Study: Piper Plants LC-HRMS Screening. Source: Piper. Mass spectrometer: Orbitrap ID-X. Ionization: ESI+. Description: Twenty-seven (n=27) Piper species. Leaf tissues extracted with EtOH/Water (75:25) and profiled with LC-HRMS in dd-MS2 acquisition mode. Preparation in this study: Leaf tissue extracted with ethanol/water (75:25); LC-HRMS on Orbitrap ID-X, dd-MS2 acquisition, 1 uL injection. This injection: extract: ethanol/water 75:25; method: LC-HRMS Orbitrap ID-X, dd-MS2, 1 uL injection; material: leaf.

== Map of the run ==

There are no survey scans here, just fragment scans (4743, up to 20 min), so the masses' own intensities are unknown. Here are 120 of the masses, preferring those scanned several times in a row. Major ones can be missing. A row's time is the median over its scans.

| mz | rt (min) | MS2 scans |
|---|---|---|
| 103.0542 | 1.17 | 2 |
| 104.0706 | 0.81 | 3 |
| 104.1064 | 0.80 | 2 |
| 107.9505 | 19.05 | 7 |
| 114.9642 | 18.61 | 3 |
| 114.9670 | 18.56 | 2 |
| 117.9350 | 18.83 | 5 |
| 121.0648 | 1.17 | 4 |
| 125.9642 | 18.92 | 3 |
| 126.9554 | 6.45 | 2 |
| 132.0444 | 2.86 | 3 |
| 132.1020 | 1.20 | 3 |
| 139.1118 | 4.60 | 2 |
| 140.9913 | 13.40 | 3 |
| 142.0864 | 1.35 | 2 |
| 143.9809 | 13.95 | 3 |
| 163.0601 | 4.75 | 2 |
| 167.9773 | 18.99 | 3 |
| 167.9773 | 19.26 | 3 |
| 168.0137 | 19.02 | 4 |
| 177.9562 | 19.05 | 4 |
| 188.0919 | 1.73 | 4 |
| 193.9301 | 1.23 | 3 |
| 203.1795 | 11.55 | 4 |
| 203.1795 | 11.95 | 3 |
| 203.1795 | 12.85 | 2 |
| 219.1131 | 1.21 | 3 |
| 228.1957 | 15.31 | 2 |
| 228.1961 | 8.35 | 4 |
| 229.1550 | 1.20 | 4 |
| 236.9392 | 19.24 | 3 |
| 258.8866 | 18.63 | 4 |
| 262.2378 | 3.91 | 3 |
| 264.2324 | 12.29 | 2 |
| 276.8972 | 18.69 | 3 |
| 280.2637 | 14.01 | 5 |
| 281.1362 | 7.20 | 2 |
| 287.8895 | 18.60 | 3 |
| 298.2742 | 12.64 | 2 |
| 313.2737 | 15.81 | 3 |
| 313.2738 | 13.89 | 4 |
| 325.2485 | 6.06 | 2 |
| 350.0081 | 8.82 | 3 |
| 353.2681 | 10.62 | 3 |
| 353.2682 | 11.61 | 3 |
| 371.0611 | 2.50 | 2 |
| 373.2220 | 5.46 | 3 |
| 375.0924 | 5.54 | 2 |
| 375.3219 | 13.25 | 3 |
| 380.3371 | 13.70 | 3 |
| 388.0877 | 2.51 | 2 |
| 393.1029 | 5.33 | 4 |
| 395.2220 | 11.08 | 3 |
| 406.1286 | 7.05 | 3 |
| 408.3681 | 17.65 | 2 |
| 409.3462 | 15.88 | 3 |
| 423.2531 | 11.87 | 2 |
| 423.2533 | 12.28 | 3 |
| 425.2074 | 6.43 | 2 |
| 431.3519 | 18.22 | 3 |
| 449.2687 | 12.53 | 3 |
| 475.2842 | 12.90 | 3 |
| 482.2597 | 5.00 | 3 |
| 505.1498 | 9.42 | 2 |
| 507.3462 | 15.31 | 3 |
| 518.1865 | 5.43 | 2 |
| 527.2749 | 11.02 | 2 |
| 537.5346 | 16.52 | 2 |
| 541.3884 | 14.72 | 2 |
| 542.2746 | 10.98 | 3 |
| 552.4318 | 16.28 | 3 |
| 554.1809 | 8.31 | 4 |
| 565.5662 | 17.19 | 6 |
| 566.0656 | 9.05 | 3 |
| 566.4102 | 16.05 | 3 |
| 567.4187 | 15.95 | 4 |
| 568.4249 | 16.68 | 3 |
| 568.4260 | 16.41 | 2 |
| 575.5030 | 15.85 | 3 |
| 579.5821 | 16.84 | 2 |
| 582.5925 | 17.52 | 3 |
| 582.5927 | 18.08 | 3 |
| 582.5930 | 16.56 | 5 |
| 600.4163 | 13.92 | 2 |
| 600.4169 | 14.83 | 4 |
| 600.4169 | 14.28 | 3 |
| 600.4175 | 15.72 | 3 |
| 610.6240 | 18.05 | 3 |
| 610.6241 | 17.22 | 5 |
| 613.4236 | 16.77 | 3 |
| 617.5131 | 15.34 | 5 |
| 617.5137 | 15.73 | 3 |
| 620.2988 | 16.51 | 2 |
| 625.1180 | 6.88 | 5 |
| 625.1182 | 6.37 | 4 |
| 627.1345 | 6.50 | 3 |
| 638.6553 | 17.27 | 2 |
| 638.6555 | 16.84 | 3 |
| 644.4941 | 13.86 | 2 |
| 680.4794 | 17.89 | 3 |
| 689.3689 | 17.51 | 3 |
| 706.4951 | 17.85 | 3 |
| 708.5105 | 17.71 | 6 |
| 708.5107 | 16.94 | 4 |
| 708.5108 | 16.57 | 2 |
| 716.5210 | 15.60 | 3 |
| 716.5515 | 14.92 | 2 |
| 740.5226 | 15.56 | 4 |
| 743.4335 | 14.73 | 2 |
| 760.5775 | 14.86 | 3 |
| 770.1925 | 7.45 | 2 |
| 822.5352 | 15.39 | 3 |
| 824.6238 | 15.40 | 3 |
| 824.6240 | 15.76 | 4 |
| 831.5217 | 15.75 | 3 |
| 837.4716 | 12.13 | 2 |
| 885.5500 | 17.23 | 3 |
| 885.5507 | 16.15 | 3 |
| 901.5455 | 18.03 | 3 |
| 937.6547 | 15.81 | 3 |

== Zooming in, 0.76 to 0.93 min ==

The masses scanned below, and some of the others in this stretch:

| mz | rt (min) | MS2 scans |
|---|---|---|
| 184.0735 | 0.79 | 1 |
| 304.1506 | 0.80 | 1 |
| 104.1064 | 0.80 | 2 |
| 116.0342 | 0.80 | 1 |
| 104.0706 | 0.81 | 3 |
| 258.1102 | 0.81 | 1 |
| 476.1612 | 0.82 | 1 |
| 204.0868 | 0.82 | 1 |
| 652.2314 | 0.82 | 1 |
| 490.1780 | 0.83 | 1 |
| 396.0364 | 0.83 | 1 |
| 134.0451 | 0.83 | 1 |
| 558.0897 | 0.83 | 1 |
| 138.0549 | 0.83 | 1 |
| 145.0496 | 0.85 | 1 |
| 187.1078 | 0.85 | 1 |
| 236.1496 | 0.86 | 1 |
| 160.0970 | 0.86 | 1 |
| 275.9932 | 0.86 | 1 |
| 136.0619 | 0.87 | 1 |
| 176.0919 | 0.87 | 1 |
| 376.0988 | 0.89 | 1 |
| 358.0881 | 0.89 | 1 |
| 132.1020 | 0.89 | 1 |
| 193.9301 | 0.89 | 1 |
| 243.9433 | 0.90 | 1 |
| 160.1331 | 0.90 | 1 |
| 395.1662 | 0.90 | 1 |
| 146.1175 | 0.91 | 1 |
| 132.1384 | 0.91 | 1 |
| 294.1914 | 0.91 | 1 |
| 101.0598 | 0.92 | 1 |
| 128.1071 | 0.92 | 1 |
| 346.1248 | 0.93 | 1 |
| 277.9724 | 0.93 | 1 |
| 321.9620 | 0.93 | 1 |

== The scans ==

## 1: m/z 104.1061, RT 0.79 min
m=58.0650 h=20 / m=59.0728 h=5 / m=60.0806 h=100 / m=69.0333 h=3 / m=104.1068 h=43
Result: Mass differences fit C2H6O to 58.0650. Low-mass fragments fit 60.0806 C3H10N+, 58.0650 C3H8N+.

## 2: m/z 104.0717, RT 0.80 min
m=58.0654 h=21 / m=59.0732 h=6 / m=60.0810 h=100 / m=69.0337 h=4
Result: Mass differences fit CO2 to 60.0810, CH2O2 to 58.0654. Low-mass fragments fit 60.0810 C3H10N+, 58.0654 C3H8N+.

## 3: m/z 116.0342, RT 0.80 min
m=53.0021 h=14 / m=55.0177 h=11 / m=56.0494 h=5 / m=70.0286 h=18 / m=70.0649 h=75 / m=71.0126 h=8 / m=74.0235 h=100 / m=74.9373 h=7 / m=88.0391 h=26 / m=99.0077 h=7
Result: Composition C4H6NO3+; not identified further. Estimated probability 1.00. Likely class: Carboxylic acids and derivatives.
Assigned peaks:
- m/z 53.0021 C3HO+
- m/z 55.0177 C3H3O+
- m/z 70.0286 C3H4NO+
- m/z 71.0126 C3H3O2+
- m/z 74.0235 C2H4NO2+
- m/z 88.0391 C3H6NO2+
- m/z 99.0077 C4H3O3+

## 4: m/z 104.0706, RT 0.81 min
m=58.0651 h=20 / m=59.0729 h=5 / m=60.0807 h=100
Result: Ion C4H10NO2+, likely [M+H]+ of C4H9NO2; structure open. Estimated probability 0.74.
Assigned peaks:
- m/z 58.0651 C3H8N+
- m/z 60.0807 C3H10N+

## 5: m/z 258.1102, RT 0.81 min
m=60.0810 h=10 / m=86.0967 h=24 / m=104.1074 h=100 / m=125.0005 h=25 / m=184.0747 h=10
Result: C8H20NO6P, seen as [M+H]+. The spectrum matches Glycero-3-phosphocholine, OC(CO)COP(=O)([O-])OCC[N+](C)(C)C (MSI level 2). Compound class: Glycerophospholipids.
Assigned peaks:
- m/z 60.0810 C3H10N+
- m/z 86.0967 C5H12N+
- m/z 104.1074 C5H14NO+
- m/z 125.0005 C2H6O4P+

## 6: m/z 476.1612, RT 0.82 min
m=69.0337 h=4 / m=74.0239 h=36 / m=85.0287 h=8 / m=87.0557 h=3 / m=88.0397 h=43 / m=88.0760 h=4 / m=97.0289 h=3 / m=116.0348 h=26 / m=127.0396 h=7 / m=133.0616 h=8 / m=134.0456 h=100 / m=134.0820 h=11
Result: Low-mass fragments fit 134.0456 C5H4N5+, 88.0397 C3H6NO2+, 85.0287 C4H5O2+, 74.0239 C2H4NO2+.

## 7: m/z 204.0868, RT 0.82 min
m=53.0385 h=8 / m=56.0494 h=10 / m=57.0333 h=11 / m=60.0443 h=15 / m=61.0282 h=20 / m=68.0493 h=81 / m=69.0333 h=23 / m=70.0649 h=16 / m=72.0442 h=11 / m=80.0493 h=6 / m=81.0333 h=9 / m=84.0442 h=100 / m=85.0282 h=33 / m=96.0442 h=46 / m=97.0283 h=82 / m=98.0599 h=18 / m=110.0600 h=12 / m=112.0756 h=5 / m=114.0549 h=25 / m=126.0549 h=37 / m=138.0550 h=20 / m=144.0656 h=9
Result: Composition C8H14NO5+; not identified further. Estimated probability 1.00.
Assigned peaks:
- m/z 53.0385 C4H5+
- m/z 56.0494 C3H6N+
- m/z 57.0333 C3H5O+
- m/z 60.0443 C2H6NO+
- m/z 61.0282 C2H5O2+
- m/z 68.0493 C4H6N+
- m/z 69.0333 C4H5O+
- m/z 70.0649 C4H8N+
- m/z 72.0442 C3H6NO+
- m/z 80.0493 C5H6N+
- m/z 81.0333 C5H5O+
- m/z 84.0442 C4H6NO+
- m/z 85.0282 C4H5O2+
- m/z 96.0442 C5H6NO+
- m/z 97.0283 C5H5O2+
- m/z 98.0599 C5H8NO+
- m/z 110.0600 C6H8NO+
- m/z 112.0756 C6H10NO+
- m/z 114.0549 C5H8NO2+
- m/z 126.0549 C6H8NO2+
- m/z 138.0550 C7H8NO2+
- m/z 144.0656 C6H10NO3+

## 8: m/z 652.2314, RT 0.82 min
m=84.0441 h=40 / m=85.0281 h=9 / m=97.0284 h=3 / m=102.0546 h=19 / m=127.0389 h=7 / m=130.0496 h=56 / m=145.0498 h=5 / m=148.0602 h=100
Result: Low-mass fragments fit 148.0602 C5H10NO4+, 130.0496 C5H8NO3+, 127.0389 C6H7O3+, 102.0546 C4H8NO2+, 85.0281 C4H5O2+, 84.0441 C4H6NO+. Often a marker: 84.0441 (glutamate or glutamine fragment); isomers are possible.

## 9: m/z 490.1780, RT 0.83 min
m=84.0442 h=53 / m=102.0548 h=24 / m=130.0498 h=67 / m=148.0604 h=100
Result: Probably not a sample metabolite as such: magnesium adduct ion, MgC17H30N4O11+. Estimated probability 0.56.

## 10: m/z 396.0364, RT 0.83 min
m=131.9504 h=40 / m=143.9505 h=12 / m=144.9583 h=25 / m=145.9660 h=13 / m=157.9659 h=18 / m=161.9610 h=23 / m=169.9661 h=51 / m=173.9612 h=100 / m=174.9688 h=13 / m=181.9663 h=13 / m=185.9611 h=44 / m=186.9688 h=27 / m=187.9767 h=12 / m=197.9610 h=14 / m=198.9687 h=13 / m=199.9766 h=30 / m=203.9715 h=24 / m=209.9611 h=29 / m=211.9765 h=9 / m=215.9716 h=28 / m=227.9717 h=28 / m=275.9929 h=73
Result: Reads as inorganic or metal-containing ion. Estimated probability 0.80.

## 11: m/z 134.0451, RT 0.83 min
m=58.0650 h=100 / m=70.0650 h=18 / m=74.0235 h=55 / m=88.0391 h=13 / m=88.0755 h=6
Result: [M+H]+ of C4H7NO4, probably Aspartic acid, NC(CC(=O)O)C(=O)O. Estimated probability 0.84. Likely class: Carboxylic acids and derivatives.
Structure candidates for C4H7NO4 [M+H]+, most likely first:
- Aspartic acid, NC(CC(=O)O)C(=O)O: 0.84
- none of these: 0.16
Assigned peaks:
- m/z 74.0235 C2H4NO2+
- m/z 88.0391 C3H6NO2+

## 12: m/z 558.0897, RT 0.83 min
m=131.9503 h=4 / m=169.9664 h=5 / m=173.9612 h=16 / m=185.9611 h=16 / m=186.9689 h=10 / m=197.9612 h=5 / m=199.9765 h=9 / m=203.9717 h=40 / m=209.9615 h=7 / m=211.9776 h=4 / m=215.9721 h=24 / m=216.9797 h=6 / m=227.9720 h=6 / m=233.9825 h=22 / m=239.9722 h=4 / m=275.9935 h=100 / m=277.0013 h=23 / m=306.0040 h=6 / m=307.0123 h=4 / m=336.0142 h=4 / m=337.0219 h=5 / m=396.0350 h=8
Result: Reads as inorganic or metal-containing ion. Estimated probability 0.80.

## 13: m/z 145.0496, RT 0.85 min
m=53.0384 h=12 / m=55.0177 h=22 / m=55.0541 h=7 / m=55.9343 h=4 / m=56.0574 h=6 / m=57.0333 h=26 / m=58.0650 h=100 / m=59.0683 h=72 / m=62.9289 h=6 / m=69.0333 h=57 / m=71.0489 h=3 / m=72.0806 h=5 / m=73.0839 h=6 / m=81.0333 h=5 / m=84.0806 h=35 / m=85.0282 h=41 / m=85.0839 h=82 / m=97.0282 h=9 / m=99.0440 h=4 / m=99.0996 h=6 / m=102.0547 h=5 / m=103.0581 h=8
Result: Mass differences fit C2H4O2 to 85.0282. Low-mass fragments fit 97.0282 C5H5O2+, 85.0282 C4H5O2+, 69.0333 C4H5O+, 57.0333 C3H5O+, 55.0541 C4H7+, 55.0177 C3H3O+, 53.0384 C4H5+.

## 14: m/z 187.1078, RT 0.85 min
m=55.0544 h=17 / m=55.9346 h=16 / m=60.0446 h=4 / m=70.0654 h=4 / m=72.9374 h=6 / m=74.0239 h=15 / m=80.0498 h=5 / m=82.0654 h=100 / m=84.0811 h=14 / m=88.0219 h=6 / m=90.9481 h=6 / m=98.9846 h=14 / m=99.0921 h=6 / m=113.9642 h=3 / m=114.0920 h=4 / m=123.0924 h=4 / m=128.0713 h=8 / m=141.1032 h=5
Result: Ion C8H15N2O3+, likely [M+H]+ of C8H14N2O3; structure open. Estimated probability 0.85. Likely class: Carboxylic acids and derivatives.
Assigned peaks:
- m/z 55.0544 C4H7+
- m/z 70.0654 C4H8N+
- m/z 74.0239 C2H4NO2+
- m/z 80.0498 C5H6N+
- m/z 82.0654 C5H8N+
- m/z 84.0811 C5H10N+
- m/z 99.0921 C5H11N2+
- m/z 123.0924 C7H11N2+
- m/z 128.0713 C6H10NO2+

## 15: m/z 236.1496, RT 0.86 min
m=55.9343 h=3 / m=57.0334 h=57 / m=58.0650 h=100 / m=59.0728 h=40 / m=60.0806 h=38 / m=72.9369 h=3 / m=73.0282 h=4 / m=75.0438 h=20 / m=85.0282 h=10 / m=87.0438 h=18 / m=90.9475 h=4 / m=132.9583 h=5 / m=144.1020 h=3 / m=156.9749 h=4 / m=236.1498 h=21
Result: [M+H]+ of C10H21NO5, probably C[N+](C)(C)C(CCOCC(O)CO)C(=O)[O-]. Estimated probability 0.75. Likely class: Carboxylic acids and derivatives.
Structure candidates for C10H21NO5 [M+H]+, most likely first:
- C[N+](C)(C)C(CCOCC(O)CO)C(=O)[O-]: 0.75
- none of these: 0.25
Assigned peaks:
- m/z 57.0334 C3H5O+
- m/z 58.0650 C3H8N+
- m/z 60.0806 C3H10N+ protonated trimethylamine
- m/z 73.0282 C3H5O2+
- m/z 75.0438 C3H7O2+
- m/z 85.0282 C4H5O2+
- m/z 87.0438 C4H7O2+
- m/z 236.1498 C10H22NO5+ (precursor)

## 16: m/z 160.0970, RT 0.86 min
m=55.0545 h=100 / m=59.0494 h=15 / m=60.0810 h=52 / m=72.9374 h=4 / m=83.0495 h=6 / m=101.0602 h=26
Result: Ion C7H14NO3+, likely [M+H]+ of C7H13NO3; structure open. Estimated probability 0.97.
Assigned peaks:
- m/z 55.0545 C4H7+
- m/z 59.0494 C3H7O+
- m/z 60.0810 C3H10N+
- m/z 83.0495 C5H7O+
- m/z 101.0602 C5H9O2+

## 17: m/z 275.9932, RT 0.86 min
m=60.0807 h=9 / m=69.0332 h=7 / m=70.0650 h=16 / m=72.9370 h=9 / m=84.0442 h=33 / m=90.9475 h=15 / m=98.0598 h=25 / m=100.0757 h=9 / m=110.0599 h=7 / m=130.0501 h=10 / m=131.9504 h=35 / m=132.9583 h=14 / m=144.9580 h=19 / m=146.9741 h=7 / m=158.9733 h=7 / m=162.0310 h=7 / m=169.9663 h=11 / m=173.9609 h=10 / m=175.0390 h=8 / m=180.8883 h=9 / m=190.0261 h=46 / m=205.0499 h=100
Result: Probably not a sample metabolite as such: iron adduct ion, FeC9H11NO4Na+. Estimated probability 0.81.

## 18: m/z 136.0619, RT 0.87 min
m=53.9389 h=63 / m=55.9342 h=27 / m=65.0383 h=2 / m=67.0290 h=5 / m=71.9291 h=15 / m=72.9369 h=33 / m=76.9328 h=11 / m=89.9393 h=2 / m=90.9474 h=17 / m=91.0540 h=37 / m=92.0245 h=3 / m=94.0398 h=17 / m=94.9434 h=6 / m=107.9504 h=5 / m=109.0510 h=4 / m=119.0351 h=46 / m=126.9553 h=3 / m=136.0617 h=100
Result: Composition C5H6N5+; not identified further. A better scan would help confirm this. Much of the strong signal is not assigned to this ion.

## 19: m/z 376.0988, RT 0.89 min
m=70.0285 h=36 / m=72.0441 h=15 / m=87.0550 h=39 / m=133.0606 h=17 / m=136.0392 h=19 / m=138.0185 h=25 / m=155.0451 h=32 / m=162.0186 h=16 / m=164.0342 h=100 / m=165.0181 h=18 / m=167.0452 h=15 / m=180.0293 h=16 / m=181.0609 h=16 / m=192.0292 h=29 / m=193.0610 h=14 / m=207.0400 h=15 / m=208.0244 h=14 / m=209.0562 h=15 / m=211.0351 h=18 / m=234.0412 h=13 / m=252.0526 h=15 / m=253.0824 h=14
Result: Tentative formulas, best first: C13H18N3O10+, score 0.84. The first would be C13H17N3O10 as [M+H]+. Assuming C13H18N3O10+: fragments: 253.0824 C11H13N2O5+, 211.0351 C8H7N2O5+, 209.0562 C9H9N2O4+, 208.0244 C9H6NO5+, 207.0400 C9H7N2O4+, 193.0610 C9H9N2O3+, 192.0292 C9H6NO4+, 181.0609 C8H9N2O3+, 180.0293 C8H6NO4+, 167.0452 C7H7N2O3+, 165.0181 C8H5O4+, 164.0342 C8H6NO3+, 155.0451 C6H7N2O3+, 138.0185 C6H4NO3+, 136.0392 C7H6NO2+, 133.0606 C4H9N2O3+, 87.0550 C3H7N2O+, 72.0441 C3H6NO+, 70.0285 C3H4NO+.

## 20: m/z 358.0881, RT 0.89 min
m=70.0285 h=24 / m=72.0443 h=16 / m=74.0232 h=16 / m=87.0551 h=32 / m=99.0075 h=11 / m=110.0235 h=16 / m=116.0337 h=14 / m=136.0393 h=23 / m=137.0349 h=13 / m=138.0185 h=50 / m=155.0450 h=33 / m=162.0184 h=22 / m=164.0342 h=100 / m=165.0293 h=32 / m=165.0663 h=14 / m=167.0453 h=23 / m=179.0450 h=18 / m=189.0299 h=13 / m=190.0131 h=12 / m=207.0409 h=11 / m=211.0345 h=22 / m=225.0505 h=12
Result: Tentative composition C13H16N3O9+. Estimated probability 0.68.
Structure candidates for C13H15N3O9 [M+H]+, most likely first:
- NC(=O)CC(NC(=O)OC(C(=O)O)c1ccccc1[NH+]([O-])O)C(=O)O: 0.06
- NC(=O)CC(NC(=O)OC(C(=O)O)c1ccccc1N(O)O)C(=O)O: 0.04
- none of these: 0.90
Assigned peaks:
- m/z 70.0285 C3H4NO+
- m/z 72.0443 C3H6NO+
- m/z 74.0232 C2H4NO2+
- m/z 87.0551 C3H7N2O+
- m/z 99.0075 C4H3O3+
- m/z 110.0235 C5H4NO2+
- m/z 116.0337 C4H6NO3+
- m/z 136.0393 C7H6NO2+
- m/z 137.0349 C6H5N2O2+
- m/z 138.0185 C6H4NO3+
- m/z 155.0450 C6H7N2O3+
- m/z 164.0342 C8H6NO3+
- m/z 165.0293 C7H5N2O3+
- m/z 165.0663 C8H9N2O2+
- m/z 167.0453 C7H7N2O3+
- m/z 179.0450 C8H7N2O3+
- m/z 189.0299 C9H5N2O3+
- m/z 211.0345 C8H7N2O5+
- m/z 225.0505 C9H9N2O5+

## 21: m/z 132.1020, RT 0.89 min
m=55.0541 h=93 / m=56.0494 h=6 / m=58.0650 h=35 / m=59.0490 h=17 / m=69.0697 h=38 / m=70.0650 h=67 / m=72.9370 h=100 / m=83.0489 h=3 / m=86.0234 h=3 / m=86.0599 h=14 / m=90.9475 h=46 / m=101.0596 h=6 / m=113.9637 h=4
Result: Ion C6H14NO2+, likely [M+H]+ of C6H13NO2; structure open. Estimated probability 0.75. Likely class: Carboxylic acids and derivatives.
Structure candidates for C6H13NO2 [M+H]+, most likely first:
- Leucine, CC(C)CC(N)C(=O)O: 0.30
- Isoleucine, CCC(C)C(N)C(=O)O: 0.03
- none of these: 0.67
Assigned peaks:
- m/z 55.0541 C4H7+
- m/z 56.0494 C3H6N+
- m/z 58.0650 C3H8N+
- m/z 59.0490 C3H7O+
- m/z 69.0697 C5H9+
- m/z 70.0650 C4H8N+
- m/z 86.0599 C4H8NO+
- m/z 101.0596 C5H9O2+

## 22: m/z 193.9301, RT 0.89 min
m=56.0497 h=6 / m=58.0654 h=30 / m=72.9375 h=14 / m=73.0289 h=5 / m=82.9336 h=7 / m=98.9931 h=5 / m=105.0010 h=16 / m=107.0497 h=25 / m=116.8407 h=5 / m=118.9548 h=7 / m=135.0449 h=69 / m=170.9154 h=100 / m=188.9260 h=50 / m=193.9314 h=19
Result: No confident match or formula.

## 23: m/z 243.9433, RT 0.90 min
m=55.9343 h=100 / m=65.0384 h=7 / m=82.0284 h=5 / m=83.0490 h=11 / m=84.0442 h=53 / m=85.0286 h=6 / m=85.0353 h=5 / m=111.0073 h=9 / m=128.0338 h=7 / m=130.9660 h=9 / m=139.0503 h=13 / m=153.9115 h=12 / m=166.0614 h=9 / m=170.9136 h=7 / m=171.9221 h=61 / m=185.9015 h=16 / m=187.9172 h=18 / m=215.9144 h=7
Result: Reads as inorganic or metal-containing ion. Estimated probability 0.80.

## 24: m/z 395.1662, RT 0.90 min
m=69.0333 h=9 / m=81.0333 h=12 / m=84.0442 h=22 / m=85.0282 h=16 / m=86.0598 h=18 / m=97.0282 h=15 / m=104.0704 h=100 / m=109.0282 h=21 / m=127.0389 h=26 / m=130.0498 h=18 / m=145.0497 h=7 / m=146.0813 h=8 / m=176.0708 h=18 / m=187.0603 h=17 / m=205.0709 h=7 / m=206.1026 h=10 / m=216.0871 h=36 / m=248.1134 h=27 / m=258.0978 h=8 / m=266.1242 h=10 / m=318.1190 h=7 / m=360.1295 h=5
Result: Tentative composition C15H27N2O10+. Estimated probability 0.59.
Assigned peaks:
- m/z 69.0333 C4H5O+
- m/z 81.0333 C5H5O+
- m/z 84.0442 C4H6NO+
- m/z 85.0282 C4H5O2+
- m/z 86.0598 C4H8NO+
- m/z 97.0282 C5H5O2+
- m/z 104.0704 C4H10NO2+
- m/z 109.0282 C6H5O2+
- m/z 127.0389 C6H7O3+
- m/z 130.0498 C5H8NO3+
- m/z 145.0497 C6H9O4+
- m/z 146.0813 C6H12NO3+
- m/z 176.0708 C10H10NO2+
- m/z 187.0603 C8H11O5+
- m/z 205.0709 C8H13O6+
- m/z 206.1026 C8H16NO5+
- m/z 216.0871 C9H14NO5+
- m/z 248.1134 C10H18NO6+
- m/z 258.0978 C11H16NO6+
- m/z 318.1190 C13H20NO8+
- m/z 360.1295 C15H22NO9+

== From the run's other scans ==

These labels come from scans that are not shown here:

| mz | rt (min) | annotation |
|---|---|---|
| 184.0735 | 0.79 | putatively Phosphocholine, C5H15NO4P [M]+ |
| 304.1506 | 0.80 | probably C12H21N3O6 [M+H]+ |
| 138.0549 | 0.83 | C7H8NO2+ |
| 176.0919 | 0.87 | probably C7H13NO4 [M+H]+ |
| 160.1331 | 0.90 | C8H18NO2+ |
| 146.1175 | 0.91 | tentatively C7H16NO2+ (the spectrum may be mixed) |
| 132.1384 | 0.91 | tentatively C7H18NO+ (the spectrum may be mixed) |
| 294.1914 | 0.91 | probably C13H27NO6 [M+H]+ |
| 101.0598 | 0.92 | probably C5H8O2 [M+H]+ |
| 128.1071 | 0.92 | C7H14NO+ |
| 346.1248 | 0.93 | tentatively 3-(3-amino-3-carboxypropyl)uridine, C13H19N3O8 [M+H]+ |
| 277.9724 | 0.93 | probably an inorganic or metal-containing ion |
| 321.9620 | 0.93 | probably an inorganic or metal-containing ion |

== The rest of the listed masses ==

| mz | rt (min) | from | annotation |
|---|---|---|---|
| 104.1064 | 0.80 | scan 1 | unknown |
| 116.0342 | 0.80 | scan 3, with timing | probably [M+H-H2O]+ of the molecule that gives 134.0451 (likely Aspartic acid) |
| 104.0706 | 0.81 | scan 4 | probably C4H9NO2 [M+H]+ |
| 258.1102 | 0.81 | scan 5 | putatively Glycero-3-phosphocholine, C8H20NO6P [M+H]+ |
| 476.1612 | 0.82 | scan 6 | unknown |
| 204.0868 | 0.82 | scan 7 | C8H14NO5+ |
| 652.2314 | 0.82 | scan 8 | unknown |
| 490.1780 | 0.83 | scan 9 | probably a magnesium adduct ion |
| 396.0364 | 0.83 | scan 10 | probably an inorganic or metal-containing ion |
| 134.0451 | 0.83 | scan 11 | likely Aspartic acid, C4H7NO4 [M+H]+ |
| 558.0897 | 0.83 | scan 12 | probably an inorganic or metal-containing ion |
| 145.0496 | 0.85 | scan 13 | unknown |
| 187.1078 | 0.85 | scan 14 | probably C8H14N2O3 [M+H]+ |
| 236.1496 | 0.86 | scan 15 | likely C[N+](C)(C)C(CCOCC(O)CO)C(=O)[O-], C10H21NO5 [M+H]+ |
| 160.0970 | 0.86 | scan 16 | probably C7H13NO3 [M+H]+ |
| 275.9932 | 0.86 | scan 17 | probably an iron adduct ion |
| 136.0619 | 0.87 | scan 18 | probably C5H6N5+ (the spectrum may be mixed) |
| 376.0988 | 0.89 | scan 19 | unknown |
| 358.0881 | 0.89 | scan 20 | tentatively C13H16N3O9+ |
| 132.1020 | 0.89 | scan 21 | probably C6H13NO2 [M+H]+ |
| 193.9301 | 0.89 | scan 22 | unknown |
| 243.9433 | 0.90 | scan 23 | probably an inorganic or metal-containing ion |
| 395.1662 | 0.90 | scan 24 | tentatively C15H27N2O10+ |

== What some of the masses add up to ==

- At 0.83 min, 2 masses probably come from one molecule, likely Aspartic acid (C4H7NO4): 134.0451 [M+H]+ and 116.0342 [M+H-H2O]+.